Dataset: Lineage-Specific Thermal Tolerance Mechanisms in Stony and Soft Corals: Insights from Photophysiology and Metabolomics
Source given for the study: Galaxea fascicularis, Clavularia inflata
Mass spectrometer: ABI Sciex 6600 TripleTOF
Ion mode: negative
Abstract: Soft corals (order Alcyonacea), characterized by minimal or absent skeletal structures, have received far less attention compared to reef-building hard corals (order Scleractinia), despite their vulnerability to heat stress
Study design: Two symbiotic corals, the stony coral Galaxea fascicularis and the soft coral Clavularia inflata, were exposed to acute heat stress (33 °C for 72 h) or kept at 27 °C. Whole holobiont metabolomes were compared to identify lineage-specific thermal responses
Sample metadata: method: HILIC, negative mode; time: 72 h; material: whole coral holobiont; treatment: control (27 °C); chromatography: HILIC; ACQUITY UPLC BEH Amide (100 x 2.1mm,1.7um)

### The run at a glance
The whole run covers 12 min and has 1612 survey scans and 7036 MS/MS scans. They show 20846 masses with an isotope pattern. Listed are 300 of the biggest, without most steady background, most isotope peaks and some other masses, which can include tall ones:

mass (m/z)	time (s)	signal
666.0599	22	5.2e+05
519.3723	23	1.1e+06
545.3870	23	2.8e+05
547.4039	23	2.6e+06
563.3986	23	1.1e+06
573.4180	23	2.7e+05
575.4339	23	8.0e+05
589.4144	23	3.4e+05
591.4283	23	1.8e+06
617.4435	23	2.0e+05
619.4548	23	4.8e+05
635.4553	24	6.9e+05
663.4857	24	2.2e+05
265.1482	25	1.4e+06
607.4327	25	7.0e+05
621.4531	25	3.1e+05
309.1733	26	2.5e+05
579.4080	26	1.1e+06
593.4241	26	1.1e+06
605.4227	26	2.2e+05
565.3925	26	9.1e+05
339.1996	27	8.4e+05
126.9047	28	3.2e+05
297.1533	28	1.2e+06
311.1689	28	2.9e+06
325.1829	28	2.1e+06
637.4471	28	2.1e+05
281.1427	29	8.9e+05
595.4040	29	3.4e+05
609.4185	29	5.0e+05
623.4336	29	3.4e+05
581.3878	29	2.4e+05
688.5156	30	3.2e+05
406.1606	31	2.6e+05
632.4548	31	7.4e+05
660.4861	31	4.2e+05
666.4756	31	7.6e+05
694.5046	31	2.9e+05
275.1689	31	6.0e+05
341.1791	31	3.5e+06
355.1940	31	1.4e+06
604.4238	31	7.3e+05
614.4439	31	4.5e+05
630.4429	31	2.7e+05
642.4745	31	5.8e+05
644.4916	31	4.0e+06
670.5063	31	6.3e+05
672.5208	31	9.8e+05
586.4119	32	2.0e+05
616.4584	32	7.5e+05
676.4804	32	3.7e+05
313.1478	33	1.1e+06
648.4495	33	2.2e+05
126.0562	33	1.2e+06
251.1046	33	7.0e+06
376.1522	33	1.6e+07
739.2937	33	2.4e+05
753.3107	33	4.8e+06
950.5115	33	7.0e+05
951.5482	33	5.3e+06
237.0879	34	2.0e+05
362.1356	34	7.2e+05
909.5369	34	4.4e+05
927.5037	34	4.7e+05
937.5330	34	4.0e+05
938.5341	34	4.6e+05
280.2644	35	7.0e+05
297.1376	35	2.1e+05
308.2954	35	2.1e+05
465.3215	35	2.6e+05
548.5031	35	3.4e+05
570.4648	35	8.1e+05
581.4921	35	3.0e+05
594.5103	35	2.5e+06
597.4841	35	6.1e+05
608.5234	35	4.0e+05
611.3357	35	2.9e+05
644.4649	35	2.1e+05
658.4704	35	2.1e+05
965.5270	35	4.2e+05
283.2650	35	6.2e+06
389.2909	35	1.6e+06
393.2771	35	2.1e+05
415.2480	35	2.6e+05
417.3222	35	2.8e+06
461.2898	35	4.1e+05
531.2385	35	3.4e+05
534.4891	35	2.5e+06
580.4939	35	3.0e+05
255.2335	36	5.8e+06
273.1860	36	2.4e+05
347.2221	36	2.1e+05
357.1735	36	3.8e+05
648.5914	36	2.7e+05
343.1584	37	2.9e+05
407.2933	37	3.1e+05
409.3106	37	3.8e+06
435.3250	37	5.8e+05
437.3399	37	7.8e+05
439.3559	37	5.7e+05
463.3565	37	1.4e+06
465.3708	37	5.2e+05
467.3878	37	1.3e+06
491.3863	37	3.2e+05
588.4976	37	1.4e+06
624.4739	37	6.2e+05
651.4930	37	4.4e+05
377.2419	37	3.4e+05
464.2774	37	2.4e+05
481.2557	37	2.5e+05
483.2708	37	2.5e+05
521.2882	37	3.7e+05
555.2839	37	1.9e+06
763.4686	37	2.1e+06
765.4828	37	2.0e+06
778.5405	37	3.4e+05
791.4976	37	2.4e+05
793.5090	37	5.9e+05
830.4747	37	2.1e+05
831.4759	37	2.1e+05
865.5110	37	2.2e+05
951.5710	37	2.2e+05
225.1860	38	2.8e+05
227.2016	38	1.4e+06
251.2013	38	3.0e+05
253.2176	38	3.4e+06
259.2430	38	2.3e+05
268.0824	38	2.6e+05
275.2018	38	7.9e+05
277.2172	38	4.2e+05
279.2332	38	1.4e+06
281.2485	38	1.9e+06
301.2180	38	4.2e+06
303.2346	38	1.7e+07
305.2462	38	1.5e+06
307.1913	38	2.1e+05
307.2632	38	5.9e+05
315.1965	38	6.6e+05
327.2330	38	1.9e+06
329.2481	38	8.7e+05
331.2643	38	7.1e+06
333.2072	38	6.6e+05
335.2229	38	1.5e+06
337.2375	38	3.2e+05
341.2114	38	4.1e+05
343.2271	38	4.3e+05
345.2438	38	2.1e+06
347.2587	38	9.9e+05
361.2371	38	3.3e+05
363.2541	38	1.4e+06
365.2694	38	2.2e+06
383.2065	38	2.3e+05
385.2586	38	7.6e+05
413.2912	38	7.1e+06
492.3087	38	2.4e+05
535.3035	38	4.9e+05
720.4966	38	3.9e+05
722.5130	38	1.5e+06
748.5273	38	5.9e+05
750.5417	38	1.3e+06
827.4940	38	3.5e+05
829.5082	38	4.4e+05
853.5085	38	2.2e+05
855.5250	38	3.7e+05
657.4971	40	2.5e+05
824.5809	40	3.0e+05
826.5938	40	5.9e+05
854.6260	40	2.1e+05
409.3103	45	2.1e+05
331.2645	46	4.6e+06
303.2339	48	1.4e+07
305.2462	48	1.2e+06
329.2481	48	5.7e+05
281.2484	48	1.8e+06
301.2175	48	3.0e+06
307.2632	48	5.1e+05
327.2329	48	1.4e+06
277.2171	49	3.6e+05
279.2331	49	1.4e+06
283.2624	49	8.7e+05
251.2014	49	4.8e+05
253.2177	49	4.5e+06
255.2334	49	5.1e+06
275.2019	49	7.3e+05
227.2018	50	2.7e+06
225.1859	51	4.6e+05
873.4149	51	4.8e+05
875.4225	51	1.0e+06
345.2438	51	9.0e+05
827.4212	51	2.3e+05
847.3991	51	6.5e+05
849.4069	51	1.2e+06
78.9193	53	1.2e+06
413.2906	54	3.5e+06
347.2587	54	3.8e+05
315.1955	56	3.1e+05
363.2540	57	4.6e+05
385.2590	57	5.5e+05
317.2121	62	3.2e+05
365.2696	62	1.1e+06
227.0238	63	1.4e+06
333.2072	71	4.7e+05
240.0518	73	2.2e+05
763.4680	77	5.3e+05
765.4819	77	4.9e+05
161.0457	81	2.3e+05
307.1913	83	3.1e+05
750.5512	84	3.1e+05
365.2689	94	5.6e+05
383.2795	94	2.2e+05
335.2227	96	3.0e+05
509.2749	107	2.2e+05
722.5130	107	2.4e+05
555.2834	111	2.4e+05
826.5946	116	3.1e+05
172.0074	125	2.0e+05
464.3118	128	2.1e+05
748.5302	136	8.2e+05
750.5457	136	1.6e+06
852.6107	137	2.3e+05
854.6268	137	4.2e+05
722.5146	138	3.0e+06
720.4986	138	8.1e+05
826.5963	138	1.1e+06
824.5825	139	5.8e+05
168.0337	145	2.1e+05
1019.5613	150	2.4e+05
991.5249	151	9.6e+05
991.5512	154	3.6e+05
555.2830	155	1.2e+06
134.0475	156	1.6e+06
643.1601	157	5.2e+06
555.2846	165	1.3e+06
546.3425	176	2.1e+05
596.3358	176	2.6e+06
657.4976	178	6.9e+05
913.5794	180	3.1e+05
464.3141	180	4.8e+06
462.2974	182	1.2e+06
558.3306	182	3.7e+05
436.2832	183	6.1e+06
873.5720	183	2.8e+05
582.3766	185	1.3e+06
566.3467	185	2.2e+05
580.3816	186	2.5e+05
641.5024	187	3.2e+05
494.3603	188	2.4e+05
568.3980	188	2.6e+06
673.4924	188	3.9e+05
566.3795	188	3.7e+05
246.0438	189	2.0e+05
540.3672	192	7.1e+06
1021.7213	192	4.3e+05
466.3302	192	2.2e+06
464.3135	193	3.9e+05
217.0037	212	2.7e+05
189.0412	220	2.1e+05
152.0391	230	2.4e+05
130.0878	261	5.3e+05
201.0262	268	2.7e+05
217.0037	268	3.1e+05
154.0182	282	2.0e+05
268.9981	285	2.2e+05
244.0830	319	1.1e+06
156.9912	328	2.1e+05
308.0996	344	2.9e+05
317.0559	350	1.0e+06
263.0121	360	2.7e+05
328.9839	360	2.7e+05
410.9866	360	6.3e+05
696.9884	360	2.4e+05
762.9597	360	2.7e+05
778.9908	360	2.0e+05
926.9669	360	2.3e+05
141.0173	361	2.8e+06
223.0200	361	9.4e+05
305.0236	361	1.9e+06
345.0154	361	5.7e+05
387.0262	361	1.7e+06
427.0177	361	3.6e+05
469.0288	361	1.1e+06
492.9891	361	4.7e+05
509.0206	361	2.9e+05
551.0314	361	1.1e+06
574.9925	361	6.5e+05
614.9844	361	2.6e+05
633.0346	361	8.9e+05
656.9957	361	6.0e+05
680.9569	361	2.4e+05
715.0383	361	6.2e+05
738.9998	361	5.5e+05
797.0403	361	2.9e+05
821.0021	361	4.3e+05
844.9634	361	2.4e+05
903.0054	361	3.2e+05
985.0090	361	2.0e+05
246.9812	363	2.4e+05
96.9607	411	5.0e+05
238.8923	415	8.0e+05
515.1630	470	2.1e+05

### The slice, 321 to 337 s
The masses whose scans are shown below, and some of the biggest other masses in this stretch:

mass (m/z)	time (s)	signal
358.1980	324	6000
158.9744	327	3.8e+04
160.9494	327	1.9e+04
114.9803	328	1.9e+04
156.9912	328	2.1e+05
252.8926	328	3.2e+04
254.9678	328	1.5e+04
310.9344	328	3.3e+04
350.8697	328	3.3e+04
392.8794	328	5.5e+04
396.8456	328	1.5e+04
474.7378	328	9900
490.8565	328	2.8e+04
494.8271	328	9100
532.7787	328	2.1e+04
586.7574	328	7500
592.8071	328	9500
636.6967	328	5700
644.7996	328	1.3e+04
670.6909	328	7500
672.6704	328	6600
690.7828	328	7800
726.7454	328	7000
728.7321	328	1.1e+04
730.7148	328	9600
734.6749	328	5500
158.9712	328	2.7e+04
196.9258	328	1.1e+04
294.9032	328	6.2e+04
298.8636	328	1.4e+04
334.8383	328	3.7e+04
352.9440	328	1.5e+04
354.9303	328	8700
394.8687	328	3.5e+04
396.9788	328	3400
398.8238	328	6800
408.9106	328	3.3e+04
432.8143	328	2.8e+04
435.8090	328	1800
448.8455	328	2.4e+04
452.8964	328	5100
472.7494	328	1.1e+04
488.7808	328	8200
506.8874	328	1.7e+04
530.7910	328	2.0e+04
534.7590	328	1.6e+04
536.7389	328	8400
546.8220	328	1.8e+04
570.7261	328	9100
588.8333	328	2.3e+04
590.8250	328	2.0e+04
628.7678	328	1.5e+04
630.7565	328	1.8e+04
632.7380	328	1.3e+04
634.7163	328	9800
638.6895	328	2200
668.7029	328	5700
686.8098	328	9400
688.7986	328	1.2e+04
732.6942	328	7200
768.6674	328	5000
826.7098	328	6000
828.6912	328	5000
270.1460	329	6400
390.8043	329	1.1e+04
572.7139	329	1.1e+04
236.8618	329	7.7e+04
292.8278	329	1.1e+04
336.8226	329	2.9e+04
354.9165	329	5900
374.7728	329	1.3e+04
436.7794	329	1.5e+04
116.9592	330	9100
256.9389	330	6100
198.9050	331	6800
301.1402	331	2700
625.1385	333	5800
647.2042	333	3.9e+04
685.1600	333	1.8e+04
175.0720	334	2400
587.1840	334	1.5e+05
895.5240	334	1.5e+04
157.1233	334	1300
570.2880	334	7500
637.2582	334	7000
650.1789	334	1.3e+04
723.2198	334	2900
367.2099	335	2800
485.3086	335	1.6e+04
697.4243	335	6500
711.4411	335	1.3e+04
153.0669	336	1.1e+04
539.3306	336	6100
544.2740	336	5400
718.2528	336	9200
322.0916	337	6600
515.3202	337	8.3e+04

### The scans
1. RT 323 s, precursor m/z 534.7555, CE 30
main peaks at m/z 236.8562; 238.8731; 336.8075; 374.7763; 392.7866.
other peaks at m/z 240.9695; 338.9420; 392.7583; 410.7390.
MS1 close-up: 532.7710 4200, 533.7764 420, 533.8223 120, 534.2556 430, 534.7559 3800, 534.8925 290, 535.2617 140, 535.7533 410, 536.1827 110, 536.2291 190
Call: Likely inorganic or metal-containing ion.

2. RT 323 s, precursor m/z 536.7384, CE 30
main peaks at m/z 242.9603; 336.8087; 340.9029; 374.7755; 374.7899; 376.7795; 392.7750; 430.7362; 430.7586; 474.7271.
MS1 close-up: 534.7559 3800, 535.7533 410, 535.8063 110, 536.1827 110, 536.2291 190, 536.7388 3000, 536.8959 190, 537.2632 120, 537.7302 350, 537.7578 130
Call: Likely inorganic or metal-containing ion. A better scan would help confirm this.

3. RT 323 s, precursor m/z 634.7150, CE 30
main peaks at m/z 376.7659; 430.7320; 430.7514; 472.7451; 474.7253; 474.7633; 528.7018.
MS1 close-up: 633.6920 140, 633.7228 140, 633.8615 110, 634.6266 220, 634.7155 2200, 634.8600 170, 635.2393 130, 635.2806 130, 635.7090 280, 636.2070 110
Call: Likely inorganic or metal-containing ion. A better scan would help confirm this.

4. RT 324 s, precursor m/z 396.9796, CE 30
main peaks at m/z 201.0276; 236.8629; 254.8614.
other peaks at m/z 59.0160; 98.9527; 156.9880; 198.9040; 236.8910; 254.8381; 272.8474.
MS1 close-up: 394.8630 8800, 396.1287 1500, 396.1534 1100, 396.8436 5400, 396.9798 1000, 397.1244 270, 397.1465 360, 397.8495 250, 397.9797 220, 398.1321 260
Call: Likely inorganic or metal-containing ion. The spectrum may be mixed.

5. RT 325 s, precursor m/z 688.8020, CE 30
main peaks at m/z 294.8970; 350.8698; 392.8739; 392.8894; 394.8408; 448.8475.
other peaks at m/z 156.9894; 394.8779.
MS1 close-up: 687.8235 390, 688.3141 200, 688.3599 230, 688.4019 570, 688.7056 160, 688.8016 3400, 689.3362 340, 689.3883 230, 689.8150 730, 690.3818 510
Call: Likely inorganic or metal-containing ion.

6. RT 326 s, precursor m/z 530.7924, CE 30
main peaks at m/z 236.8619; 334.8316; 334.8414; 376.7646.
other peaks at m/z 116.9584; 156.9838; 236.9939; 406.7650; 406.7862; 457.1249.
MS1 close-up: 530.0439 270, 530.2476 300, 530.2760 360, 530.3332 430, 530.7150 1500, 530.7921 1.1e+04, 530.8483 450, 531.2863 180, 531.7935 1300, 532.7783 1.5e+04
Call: Likely inorganic or metal-containing ion. A better scan would help confirm this.

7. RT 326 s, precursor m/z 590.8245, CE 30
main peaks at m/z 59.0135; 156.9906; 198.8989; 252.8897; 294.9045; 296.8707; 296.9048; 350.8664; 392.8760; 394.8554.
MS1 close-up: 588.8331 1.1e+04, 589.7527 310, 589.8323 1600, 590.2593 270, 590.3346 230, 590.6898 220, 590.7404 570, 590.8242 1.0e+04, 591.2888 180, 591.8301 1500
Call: Likely inorganic or metal-containing ion.

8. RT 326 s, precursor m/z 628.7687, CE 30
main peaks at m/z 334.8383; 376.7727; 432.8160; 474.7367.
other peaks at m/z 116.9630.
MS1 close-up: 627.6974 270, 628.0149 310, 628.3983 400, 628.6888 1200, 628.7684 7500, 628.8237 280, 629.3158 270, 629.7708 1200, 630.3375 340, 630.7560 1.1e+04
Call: Likely inorganic or metal-containing ion. A better scan would help confirm this.

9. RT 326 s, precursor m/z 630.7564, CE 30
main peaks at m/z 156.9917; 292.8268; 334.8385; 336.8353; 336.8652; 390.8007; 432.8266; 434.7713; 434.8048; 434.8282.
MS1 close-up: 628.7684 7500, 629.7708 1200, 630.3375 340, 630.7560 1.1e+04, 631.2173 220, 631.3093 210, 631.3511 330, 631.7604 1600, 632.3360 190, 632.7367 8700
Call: Likely inorganic or metal-containing ion.

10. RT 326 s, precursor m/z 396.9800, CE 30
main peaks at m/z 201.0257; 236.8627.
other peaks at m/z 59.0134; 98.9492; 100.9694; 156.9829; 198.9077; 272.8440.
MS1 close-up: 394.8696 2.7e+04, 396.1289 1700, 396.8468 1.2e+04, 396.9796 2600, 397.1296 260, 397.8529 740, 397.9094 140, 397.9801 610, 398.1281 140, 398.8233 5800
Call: Likely inorganic or metal-containing ion. The spectrum may be mixed.

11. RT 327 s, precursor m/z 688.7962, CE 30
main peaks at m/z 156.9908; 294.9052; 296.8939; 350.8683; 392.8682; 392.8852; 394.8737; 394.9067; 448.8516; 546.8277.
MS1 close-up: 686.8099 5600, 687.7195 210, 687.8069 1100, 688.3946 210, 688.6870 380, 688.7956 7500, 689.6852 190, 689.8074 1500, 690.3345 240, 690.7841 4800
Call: Likely inorganic or metal-containing ion.

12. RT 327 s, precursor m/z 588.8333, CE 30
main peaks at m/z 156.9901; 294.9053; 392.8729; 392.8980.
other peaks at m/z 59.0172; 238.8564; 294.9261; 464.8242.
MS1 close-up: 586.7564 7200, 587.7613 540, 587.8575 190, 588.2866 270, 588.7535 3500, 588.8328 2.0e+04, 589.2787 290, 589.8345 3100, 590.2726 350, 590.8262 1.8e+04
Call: Likely salt cluster ion: C8H7O14ClF3Na4K2-.

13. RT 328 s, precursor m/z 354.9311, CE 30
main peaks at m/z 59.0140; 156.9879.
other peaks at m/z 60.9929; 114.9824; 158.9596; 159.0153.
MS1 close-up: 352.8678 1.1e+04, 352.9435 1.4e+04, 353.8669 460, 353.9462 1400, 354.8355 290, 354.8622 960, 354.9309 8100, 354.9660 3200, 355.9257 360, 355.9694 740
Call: Formula candidates: C7H9Cl2O10S-, score 0.89. If C7H9Cl2O10S-: peaks explained: 158.9596 CH3O7S-, 59.0140 C2H3O2-. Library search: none.

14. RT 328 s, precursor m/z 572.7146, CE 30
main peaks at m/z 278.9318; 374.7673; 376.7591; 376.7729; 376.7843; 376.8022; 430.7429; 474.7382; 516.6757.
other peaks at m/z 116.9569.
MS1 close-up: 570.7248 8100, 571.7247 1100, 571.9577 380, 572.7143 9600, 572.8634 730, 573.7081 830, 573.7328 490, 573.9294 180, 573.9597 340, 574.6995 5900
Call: Neutral losses: H3PO4 to 474.7382. No formula scored well. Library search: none.

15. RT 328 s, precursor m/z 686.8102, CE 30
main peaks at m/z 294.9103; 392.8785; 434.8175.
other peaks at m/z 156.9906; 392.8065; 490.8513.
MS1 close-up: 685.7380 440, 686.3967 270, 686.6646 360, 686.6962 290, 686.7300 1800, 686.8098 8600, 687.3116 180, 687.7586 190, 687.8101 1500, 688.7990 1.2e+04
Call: Likely inorganic or metal-containing ion. A better scan would help confirm this.

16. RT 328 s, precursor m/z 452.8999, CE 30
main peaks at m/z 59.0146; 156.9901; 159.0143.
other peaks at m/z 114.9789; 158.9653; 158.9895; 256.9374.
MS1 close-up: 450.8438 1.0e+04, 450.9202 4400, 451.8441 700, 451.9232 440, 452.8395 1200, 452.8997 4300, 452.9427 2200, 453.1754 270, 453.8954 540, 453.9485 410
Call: Likely salt cluster ion: C4H6N2O15Na4K-.

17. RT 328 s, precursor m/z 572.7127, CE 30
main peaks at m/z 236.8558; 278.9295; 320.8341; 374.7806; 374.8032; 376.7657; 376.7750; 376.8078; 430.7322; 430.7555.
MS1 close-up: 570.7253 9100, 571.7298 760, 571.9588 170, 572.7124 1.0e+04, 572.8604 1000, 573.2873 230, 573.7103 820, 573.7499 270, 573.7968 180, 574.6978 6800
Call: Likely inorganic or metal-containing ion. A better scan would help confirm this.

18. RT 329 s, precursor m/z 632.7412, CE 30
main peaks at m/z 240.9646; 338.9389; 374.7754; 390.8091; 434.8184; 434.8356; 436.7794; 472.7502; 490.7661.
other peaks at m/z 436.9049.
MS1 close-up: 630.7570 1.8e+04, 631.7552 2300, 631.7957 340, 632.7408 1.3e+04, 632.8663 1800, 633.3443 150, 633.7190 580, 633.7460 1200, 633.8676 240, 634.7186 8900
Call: Likely inorganic or metal-containing ion.

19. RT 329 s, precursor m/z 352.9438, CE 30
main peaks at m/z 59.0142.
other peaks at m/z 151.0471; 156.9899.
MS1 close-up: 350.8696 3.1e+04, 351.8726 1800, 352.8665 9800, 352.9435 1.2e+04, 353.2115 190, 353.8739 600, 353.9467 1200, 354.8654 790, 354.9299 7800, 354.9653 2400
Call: Likely salt cluster ion: C6H12O10PK2-. A better scan would help confirm this.

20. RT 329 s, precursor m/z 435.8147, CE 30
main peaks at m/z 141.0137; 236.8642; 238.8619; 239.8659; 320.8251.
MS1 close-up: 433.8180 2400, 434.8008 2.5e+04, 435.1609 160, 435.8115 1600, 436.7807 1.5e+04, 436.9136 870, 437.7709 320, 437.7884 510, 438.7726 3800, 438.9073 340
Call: Ion formula probably C13H6Br2Cl2NO2-. Some main peaks are unassigned, so the spectrum may be mixed.

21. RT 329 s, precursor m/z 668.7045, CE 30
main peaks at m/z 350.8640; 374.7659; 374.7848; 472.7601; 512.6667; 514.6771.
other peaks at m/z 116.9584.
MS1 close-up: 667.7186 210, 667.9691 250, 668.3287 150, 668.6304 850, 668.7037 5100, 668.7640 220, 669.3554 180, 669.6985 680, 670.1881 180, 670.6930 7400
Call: Likely inorganic or metal-containing ion. A better scan would help confirm this.

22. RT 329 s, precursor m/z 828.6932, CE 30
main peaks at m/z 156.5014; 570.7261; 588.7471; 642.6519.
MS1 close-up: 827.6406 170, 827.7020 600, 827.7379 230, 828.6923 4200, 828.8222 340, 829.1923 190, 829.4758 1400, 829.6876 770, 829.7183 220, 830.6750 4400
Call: Ion formula probably C48H94NO9-. Some main peaks are unassigned, so the spectrum may be mixed.

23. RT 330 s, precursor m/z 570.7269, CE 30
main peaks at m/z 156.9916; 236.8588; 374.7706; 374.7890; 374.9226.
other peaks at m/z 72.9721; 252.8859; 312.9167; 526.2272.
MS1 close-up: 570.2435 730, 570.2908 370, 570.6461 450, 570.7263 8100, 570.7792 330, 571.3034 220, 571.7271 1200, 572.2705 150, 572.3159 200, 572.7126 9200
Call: Likely inorganic or metal-containing ion.

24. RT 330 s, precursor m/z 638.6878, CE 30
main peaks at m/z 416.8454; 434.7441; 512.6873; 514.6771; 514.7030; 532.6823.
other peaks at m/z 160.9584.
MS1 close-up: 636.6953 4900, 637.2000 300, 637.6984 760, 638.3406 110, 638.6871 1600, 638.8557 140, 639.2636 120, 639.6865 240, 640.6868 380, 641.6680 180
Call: Likely inorganic or metal-containing ion.

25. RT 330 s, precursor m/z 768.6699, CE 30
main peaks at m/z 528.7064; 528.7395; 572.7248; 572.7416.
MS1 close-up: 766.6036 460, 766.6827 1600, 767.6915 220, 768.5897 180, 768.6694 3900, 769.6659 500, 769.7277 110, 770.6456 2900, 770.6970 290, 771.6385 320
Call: Ion formula probably C46H90NO7-. Another ion of the same compound would help confirm this. Some main peaks are unassigned, so the spectrum may be mixed.

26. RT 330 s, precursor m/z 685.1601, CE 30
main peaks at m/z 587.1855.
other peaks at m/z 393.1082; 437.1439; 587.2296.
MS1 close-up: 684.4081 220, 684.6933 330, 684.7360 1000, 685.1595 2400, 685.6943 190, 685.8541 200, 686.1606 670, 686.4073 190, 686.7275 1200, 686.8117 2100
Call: Ion formula probably C29H33O19-. Another ion of the same compound would help confirm this. Some main peaks are unassigned, so the spectrum may be mixed.

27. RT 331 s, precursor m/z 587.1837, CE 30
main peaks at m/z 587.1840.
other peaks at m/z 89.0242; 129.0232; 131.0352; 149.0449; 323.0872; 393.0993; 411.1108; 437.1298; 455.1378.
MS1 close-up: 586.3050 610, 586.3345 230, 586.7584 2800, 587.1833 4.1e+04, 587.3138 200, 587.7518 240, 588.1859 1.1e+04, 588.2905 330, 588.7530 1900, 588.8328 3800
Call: By mass alone: 89.0242 C3H5O3-. No formula scored well. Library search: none.

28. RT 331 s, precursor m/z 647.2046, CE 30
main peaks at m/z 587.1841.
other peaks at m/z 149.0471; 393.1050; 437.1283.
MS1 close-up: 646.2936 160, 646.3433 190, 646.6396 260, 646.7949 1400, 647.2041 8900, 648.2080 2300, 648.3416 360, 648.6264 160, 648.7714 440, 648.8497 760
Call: C24H39O20-; most likely C22H36O18 as [M+CH3COO]-. No structure assigned. Another ion of the same compound would help confirm this.
Peak assignments:
587.1841 = C22H35O18-

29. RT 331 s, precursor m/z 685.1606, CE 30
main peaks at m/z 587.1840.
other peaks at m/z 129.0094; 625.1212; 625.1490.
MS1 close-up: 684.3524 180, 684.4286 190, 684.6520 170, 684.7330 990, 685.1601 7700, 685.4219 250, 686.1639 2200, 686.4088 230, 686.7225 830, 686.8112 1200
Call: Ion formula probably C29H33O19-. Another ion of the same compound would help confirm this. Some main peaks are unassigned, so the spectrum may be mixed.

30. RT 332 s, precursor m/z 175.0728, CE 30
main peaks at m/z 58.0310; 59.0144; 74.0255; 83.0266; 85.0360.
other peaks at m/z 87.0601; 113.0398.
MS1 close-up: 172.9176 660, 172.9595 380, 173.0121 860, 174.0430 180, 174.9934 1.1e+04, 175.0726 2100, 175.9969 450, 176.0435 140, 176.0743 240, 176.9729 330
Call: C6H11N2O4-; most likely C6H12N2O4 as [M-H]-. No structure assigned. A better scan would help confirm this. The spectrum may be mixed.
Peak assignments:
74.0255 = C2H4NO2-
59.0144 = C2H3O2-

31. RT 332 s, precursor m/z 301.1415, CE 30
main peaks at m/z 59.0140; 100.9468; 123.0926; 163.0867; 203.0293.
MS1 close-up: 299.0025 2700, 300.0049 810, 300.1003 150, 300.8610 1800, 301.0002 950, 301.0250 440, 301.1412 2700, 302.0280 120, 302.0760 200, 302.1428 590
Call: By mass alone: 123.0926 C7H11N2-, 59.0140 C2H3O2-. No formula scored well. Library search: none. The spectrum may be mixed.

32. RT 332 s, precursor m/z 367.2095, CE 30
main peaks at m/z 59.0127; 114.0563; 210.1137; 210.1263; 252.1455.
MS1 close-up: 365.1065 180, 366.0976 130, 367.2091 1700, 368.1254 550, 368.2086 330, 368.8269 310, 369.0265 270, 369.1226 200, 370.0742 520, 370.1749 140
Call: Ion formula probably C16H27N6O4-.
Peak assignments:
252.1455 = C11H18N5O2-
210.1263 = C12H18O3-•
210.1137 = C11H16NO3-
114.0563 = C5H8NO2-

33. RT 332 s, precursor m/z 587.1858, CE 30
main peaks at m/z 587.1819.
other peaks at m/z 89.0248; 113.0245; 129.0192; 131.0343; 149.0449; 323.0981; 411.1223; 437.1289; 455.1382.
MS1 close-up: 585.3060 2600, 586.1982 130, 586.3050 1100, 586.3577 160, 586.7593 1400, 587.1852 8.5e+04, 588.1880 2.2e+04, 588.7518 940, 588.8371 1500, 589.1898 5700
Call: Comes out with scan 28, and the two masses fit one molecule, C22H36O18, as [M+CH3COO]- there and [M-H]- here. The ion is then C22H35O18-.
Peak assignments:
587.1819 = C22H35O18- (precursor)
455.1382 = C17H27O14-
437.1289 = C17H25O13-
323.0981 = C12H19O10-
149.0449 = C5H9O5-
131.0343 = C5H7O4-
129.0192 = C5H5O4-
113.0245 = C5H5O3-
89.0248 = C3H5O3-

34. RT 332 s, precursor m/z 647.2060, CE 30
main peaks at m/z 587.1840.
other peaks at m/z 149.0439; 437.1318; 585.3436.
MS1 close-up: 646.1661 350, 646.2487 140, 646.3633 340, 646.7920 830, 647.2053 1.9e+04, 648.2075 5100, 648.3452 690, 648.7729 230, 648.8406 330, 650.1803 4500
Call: C24H39O20-; most likely C22H36O18 as [M+CH3COO]-. No structure assigned. Another ion of the same compound would help confirm this.
Peak assignments:
587.1840 = C22H35O18-

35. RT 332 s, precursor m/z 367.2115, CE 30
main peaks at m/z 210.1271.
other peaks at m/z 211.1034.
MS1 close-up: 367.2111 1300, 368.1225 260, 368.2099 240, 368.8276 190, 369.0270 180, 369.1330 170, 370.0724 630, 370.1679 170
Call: Ion formula probably C16H27N6O4-. A better scan would help confirm this.
Peak assignments:
210.1271 = C12H18O3-•
Possible structures for C16H28N6O4 [M-H]- (probability):
Pro-Arg-Pro, N=C(N)NCCCC(NC(=O)C1CCCN1)C(=O)N1CCCC1C(=O)O: 0.10
H-arg-pro-pro-oh sulfate salt, NC(N)=NCCCC(N)C(=O)N1CCCC1C(=O)N1CCCC1C(=O)O: 0.05
something else: 0.85

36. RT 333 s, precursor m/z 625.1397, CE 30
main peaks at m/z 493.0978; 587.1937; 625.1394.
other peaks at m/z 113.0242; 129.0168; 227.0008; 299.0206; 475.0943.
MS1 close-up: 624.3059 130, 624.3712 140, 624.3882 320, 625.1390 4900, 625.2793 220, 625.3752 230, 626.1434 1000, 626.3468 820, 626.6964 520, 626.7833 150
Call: Ion formula probably C27H29O17-.
Peak assignments:
625.1394 = C27H29O17- (precursor)
493.0978 = C22H21O13-
475.0943 = C15H23O17-
113.0242 = C5H5O3-

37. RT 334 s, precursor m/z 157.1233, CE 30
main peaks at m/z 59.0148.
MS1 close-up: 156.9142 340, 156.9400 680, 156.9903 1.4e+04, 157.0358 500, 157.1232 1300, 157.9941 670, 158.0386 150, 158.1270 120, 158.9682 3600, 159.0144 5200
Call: C9H17O2-; most likely C9H18O2 as [M-H]-. No structure assigned. A better scan would help confirm this. The spectrum may be mixed.
Peak assignments:
59.0148 = C2H3O2-
Possible structures for C9H18O2 [M-H]- (probability):
Heptyl acetate, CCCCCCCOC(C)=O: 0.29
something else: 0.71

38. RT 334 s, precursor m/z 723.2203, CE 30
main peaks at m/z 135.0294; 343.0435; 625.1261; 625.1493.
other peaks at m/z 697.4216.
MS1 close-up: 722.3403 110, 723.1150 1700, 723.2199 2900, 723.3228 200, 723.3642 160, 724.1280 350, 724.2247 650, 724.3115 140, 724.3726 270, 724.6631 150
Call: Formula candidates: C37H40O13P-, score 0.15. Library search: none.

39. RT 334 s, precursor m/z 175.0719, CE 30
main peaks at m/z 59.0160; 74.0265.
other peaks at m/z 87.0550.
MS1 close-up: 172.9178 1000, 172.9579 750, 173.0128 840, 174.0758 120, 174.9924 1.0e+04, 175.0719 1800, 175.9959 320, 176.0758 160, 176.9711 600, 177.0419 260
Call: Ion formula C6H11N2O4-; adduct and structure open. A better scan would help confirm this. Some main peaks are unassigned, so the spectrum may be mixed. The spectrum may be mixed.

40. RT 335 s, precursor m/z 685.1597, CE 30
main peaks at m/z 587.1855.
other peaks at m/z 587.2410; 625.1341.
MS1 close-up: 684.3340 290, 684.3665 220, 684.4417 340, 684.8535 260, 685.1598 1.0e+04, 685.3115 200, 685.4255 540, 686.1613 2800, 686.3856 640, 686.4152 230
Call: Ion formula probably C29H33O19-. Another ion of the same compound would help confirm this. Some main peaks are unassigned, so the spectrum may be mixed.

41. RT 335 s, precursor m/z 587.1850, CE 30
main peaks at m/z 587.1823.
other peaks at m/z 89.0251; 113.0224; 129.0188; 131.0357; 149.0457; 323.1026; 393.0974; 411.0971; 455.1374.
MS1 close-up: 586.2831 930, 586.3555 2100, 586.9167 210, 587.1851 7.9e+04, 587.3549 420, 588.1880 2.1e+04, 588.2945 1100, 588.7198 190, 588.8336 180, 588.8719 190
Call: Appears at about the same time as scan 28, and the two masses fit one molecule, C22H36O18, as [M+CH3COO]- there and [M-H]- here. Without that clue: By mass alone: 89.0251 C3H5O3-. No formula scored well. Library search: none.

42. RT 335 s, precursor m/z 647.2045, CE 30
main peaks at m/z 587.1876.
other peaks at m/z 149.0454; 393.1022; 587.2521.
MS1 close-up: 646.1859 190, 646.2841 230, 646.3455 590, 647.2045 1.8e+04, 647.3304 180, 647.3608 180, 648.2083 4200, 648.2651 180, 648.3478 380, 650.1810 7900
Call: Ion formula C24H39O20-; adduct and structure open. Another ion of the same compound would help confirm this.

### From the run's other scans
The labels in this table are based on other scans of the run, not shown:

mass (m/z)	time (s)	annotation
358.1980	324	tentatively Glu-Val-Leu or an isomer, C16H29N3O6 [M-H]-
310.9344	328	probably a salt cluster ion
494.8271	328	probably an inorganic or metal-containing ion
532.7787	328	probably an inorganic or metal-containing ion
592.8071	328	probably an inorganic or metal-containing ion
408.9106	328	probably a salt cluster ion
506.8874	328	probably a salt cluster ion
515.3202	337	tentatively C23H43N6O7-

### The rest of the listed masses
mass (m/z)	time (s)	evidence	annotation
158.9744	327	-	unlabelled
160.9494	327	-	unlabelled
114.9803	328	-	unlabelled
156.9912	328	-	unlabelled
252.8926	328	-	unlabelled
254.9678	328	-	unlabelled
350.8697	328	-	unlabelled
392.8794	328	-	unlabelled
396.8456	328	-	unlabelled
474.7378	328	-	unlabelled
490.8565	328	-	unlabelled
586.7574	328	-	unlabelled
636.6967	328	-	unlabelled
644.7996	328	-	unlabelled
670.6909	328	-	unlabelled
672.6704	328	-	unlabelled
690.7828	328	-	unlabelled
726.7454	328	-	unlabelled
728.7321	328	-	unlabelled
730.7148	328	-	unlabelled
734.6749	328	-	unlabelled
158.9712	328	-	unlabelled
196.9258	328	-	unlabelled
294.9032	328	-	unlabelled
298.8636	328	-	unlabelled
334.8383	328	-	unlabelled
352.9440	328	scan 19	probably a salt cluster ion
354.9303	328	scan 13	unlabelled
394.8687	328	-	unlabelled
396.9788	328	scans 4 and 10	probably an inorganic or metal-containing ion
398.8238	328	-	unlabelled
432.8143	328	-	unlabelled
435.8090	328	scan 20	tentatively C13H6Br2Cl2NO2- (the spectrum may be mixed)
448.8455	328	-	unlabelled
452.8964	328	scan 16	probably a salt cluster ion
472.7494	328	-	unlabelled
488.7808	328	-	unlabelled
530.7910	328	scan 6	probably an inorganic or metal-containing ion
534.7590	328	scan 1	probably an inorganic or metal-containing ion
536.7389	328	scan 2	probably an inorganic or metal-containing ion
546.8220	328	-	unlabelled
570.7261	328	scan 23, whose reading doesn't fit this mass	unlabelled
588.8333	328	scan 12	probably a salt cluster ion
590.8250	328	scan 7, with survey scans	probably an isotope peak of 588.8333
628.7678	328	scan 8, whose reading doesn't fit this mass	unlabelled
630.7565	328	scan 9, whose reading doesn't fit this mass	unlabelled
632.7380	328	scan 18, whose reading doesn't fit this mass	unlabelled
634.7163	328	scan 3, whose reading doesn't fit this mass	unlabelled
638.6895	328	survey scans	probably an isotope peak of 636.6967
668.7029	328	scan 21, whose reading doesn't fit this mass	unlabelled
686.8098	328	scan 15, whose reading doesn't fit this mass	unlabelled
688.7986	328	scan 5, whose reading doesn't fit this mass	unlabelled
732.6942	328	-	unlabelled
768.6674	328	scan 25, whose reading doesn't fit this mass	unlabelled
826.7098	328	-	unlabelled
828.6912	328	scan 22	tentatively C48H94NO9- (the spectrum may be mixed)
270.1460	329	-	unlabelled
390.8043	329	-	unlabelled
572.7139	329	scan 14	unlabelled
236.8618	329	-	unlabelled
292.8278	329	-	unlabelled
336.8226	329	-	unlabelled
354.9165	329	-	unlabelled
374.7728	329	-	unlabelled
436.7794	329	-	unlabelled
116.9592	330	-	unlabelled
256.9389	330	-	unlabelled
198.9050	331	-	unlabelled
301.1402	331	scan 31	unlabelled
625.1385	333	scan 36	tentatively C27H29O17-
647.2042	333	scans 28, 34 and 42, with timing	probably [M+CH3COO]- of the molecule that gives 587.1840 (C22H36O18)
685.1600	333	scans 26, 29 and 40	tentatively C29H33O19- (the spectrum may be mixed)
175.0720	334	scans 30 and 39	probably C6H12N2O4 [M-H]- (the spectrum may be mixed)
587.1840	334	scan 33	probably C22H36O18 [M-H]-
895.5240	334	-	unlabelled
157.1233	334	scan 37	probably C9H18O2 [M-H]- (the spectrum may be mixed)
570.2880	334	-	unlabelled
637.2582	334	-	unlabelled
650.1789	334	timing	probably [M+NO3]- of the molecule that gives 587.1840 (C22H36O18)
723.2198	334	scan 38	unlabelled
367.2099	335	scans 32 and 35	tentatively C16H27N6O4-
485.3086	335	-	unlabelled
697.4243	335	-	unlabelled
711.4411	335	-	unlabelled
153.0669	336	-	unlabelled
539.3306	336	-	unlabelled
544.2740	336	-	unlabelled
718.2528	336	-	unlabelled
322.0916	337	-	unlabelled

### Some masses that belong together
- At 334 s, 3 masses probably come from one molecule, C22H36O18: 587.1840 [M-H]-, 647.2042 [M+CH3COO]- and 650.1789 [M+NO3]-.